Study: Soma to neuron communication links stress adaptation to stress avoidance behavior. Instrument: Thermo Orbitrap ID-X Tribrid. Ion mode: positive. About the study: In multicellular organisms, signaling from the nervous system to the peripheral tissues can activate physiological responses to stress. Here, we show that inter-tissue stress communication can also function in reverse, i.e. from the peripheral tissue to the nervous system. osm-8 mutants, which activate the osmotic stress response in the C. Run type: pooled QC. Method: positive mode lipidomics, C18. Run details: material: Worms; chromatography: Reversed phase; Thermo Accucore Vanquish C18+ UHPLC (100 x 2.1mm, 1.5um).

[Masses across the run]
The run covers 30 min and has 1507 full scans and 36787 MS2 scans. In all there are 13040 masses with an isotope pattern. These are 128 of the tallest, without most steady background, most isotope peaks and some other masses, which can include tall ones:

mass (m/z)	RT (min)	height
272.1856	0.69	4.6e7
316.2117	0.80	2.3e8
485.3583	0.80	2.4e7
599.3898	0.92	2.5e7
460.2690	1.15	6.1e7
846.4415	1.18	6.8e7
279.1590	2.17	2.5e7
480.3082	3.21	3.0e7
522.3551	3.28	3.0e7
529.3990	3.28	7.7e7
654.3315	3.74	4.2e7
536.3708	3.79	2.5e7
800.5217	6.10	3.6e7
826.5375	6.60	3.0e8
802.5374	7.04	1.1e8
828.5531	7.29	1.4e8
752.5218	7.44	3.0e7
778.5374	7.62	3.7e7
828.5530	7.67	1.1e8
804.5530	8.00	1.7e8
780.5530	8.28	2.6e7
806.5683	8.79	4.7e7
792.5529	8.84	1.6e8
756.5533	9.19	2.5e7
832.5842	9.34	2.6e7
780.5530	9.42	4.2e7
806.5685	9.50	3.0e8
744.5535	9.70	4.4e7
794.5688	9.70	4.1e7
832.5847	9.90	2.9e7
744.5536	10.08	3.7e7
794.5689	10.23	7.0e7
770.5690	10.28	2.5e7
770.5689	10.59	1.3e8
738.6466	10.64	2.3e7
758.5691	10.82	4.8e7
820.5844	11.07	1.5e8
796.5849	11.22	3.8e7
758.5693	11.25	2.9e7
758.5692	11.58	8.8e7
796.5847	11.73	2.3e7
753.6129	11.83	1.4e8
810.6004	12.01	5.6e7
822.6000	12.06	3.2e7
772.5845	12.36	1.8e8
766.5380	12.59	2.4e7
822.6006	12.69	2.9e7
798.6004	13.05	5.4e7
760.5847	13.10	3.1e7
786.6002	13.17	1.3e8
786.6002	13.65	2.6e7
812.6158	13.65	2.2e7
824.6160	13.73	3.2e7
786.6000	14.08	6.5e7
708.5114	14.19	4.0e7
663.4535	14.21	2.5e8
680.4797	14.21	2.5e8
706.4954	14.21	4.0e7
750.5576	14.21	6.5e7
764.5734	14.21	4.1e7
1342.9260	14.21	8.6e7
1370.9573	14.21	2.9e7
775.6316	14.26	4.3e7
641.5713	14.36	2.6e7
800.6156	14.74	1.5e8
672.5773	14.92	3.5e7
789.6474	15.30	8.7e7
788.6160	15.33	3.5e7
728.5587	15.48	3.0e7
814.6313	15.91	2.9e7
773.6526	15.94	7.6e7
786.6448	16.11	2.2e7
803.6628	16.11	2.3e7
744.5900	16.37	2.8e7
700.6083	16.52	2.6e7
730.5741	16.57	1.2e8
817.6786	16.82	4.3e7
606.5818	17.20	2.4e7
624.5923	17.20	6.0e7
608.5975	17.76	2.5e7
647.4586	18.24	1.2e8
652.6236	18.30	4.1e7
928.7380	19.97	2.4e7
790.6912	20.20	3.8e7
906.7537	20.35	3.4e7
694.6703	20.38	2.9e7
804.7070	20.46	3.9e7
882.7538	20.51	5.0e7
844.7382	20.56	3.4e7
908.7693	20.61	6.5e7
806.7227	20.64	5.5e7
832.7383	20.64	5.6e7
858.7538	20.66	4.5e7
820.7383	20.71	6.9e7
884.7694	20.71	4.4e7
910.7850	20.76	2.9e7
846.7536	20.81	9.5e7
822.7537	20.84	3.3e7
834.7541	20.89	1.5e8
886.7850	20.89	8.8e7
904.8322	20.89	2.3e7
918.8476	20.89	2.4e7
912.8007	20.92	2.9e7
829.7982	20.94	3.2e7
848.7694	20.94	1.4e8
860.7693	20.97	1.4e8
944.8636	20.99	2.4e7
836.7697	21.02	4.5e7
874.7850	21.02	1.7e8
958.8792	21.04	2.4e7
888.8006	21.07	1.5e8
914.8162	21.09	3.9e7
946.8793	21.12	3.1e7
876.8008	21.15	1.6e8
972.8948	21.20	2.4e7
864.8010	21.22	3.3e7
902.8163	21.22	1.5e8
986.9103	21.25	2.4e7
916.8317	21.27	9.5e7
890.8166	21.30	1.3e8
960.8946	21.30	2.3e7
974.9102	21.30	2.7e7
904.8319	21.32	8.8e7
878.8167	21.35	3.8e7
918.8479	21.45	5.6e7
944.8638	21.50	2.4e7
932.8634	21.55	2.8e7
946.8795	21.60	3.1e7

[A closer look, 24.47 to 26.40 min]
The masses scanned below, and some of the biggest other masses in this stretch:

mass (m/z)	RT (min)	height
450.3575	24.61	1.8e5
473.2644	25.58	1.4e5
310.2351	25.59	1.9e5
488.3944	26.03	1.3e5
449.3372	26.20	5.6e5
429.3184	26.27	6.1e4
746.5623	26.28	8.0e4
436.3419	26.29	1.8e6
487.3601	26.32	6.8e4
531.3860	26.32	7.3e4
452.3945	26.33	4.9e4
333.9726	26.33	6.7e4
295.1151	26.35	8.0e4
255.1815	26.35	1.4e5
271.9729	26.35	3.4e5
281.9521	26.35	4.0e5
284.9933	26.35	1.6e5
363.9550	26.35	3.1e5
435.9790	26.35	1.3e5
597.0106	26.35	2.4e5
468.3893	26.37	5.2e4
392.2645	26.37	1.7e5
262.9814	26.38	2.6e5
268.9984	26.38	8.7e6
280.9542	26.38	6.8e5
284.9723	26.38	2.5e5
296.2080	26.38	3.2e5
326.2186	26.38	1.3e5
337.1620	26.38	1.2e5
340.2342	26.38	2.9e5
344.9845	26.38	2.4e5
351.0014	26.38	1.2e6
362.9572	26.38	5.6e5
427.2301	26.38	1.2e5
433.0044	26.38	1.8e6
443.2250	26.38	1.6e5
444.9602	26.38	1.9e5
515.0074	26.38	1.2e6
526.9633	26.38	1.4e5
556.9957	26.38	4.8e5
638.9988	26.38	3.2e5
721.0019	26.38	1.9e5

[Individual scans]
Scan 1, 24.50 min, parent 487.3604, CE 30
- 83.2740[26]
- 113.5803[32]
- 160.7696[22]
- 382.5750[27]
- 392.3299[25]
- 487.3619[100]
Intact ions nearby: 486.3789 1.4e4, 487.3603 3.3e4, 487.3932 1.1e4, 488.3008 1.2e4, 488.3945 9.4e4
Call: Ion formula C25H52NaO7+; adduct and structure open. This ion alone may not settle the call.

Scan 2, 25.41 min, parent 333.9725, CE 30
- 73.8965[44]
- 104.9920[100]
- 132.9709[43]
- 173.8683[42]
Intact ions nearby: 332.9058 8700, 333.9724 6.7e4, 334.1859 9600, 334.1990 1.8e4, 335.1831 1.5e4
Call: Likely inorganic or metal-containing ion. (p = 0.65)

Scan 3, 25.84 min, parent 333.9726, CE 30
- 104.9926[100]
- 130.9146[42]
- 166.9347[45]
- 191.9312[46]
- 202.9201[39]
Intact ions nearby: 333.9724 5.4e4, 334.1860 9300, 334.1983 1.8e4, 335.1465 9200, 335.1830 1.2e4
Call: Likely inorganic or metal-containing ion. (p = 0.65)

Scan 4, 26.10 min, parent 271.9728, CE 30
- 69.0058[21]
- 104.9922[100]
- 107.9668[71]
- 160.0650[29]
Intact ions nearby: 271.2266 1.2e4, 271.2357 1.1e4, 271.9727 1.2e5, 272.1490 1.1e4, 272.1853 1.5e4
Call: Likely salt cluster ion: C4H6NO7Na4+. (p = 0.95)

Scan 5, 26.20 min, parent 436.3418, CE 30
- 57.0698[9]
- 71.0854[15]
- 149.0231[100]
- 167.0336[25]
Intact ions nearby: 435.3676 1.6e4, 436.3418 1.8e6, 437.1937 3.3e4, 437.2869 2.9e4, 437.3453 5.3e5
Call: Ion C26H46NO4+, likely [M+NH4]+ of C26H42O4; structure open. (p = 0.93). Class: Benzene and substituted derivatives.
Chance of each structure for C26H42O4 [M+NH4]+: 0.11 Dinonyl phthalate, CCCCCCCCCOC(=O)c1ccccc1C(=O)OCCCCCCCCC; 0.05 Octyl decyl phthalate, CCCCCCCCCCOC(=O)c1ccccc1C(=O)OCCCCCCCC; 0.04 1-O-heptyl 2-O-undecyl benzene-1,2-dicarboxylate, CCCCCCCCCCCOC(=O)c1ccccc1C(=O)OCCCCCCC; 0.03 bis(2-ethylheptyl) benzene-1,2-dicarboxylate, CCCCCC(CC)COC(=O)c1ccccc1C(=O)OCC(CC)CCCCC; 0.77 other
Annotated peaks: 167.0336 = C8H7O4+; 149.0231 = C8H5O3+; 71.0854 = C5H11+; 57.0698 = C4H9+

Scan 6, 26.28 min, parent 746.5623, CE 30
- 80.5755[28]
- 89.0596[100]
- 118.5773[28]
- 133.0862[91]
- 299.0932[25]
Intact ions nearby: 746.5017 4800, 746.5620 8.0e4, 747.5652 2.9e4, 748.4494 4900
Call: Ion C37H80NO13+, likely [M+NH4]+ of C37H76O13; structure open. (p = 0.72).
Annotated peaks: 133.0862 = C6H13O3+; 89.0596 = C4H9O2+

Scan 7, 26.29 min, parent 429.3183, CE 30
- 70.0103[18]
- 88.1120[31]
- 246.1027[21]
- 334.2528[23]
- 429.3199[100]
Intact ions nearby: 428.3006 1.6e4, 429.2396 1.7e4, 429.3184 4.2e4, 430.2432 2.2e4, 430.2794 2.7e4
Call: Ion formula C22H46NaO6+; adduct and structure open. This ion alone may not settle the call. The spectrum may be mixed.

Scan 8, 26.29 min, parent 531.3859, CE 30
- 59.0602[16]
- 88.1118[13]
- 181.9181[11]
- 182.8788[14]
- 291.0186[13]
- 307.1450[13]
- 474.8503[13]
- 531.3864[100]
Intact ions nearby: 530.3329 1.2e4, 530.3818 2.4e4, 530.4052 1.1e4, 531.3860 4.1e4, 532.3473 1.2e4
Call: Ion formula C27H56NaO8+; adduct and structure open. This ion alone may not settle the call.

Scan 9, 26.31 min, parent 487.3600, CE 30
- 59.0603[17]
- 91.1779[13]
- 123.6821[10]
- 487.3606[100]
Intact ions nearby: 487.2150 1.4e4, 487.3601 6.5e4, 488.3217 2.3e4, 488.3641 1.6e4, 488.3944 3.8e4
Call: Ion formula C25H52NaO7+; adduct and structure open. This ion alone may not settle the call.

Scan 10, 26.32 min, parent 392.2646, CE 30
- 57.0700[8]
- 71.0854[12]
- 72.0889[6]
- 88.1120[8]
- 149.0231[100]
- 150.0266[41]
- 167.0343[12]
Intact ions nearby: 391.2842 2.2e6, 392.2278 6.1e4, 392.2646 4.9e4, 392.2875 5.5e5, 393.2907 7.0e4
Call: Best ion formula, uncertain: C19H38NO7+. The call may need more than this one scan. (p = 0.62) The spectrum may be mixed.
Annotated peaks: 167.0343 = C8H7O4+; 149.0231 = C8H5O3+; 71.0854 = C5H11+; 57.0700 = C4H9+

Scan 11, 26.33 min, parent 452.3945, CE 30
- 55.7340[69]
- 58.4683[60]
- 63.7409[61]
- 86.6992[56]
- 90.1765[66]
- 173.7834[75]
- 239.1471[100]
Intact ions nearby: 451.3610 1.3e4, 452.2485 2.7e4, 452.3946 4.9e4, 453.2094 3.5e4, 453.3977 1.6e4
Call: Best ion formula, uncertain: C24H54NO6+. A better scan would help confirm this. Some main peaks are unassigned, so the spectrum may be mixed.

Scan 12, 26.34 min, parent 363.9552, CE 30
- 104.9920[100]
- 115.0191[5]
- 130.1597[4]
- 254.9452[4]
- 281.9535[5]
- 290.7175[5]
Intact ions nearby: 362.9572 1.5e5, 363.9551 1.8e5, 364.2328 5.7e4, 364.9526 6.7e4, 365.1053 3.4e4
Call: Likely salt cluster ion: C6H11NO8PNa3K+. A better scan would help confirm this. (p = 0.95)

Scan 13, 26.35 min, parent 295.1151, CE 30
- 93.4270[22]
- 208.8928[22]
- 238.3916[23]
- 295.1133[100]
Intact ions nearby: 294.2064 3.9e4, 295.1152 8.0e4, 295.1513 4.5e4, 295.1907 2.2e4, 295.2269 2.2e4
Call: Ion formula C13H20NaO6+; adduct and structure open. This ion alone may not settle the call. The spectrum may be mixed.

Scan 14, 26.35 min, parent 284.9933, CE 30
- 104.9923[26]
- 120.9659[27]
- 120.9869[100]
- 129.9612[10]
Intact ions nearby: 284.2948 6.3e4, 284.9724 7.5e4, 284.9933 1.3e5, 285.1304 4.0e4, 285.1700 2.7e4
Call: Likely inorganic or metal-containing ion. (p = 0.80) The spectrum may be mixed.

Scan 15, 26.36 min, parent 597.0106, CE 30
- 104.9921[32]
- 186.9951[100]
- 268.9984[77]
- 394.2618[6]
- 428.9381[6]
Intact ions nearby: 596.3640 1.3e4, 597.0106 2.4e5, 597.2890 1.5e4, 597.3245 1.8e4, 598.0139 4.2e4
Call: Likely salt cluster ion: C14H21O14Na8+. (p = 0.94)

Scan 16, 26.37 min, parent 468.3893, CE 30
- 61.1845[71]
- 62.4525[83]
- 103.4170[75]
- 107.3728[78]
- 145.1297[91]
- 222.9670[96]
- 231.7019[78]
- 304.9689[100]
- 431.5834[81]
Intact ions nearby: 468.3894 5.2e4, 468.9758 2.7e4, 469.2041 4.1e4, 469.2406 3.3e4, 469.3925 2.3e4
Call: Best ion formula, uncertain: C24H54NO7+. A better scan would help confirm this. Some main peaks are unassigned, so the spectrum may be mixed. The spectrum may be mixed.

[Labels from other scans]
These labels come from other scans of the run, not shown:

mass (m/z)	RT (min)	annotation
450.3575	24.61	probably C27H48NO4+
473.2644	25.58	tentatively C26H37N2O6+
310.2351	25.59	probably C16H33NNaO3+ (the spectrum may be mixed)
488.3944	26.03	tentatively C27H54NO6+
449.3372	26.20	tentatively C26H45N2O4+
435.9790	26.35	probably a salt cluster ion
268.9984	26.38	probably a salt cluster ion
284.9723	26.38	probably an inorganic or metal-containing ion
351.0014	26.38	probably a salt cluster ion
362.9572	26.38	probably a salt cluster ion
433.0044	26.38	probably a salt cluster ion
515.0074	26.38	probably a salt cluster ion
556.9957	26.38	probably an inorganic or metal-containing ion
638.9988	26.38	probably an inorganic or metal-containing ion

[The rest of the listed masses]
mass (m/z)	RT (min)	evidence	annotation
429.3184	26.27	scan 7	probably C22H46NaO6+ (the spectrum may be mixed)
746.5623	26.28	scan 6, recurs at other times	probably C37H76O13 [M+NH4]+ (perhaps background, or a peak's tail)
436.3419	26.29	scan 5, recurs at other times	probably C26H42O4 [M+NH4]+ (perhaps background, or a peak's tail)
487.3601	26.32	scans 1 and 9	probably C25H52NaO7+
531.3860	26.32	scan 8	probably C27H56NaO8+
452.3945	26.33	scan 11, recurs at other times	tentatively C24H54NO6+ (the spectrum may be mixed) (perhaps background, or a peak's tail)
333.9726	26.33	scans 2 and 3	probably an inorganic or metal-containing ion
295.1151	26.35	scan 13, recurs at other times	probably C13H20NaO6+ (the spectrum may be mixed) (perhaps background, or a peak's tail)
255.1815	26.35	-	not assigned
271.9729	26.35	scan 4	probably a salt cluster ion
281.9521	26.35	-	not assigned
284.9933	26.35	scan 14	probably an inorganic or metal-containing ion
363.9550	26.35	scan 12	probably a salt cluster ion
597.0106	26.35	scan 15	probably a salt cluster ion
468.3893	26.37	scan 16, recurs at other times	tentatively C24H54NO7+ (the spectrum may be mixed) (perhaps background, or a peak's tail)
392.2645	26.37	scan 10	tentatively C19H38NO7+ (the spectrum may be mixed)
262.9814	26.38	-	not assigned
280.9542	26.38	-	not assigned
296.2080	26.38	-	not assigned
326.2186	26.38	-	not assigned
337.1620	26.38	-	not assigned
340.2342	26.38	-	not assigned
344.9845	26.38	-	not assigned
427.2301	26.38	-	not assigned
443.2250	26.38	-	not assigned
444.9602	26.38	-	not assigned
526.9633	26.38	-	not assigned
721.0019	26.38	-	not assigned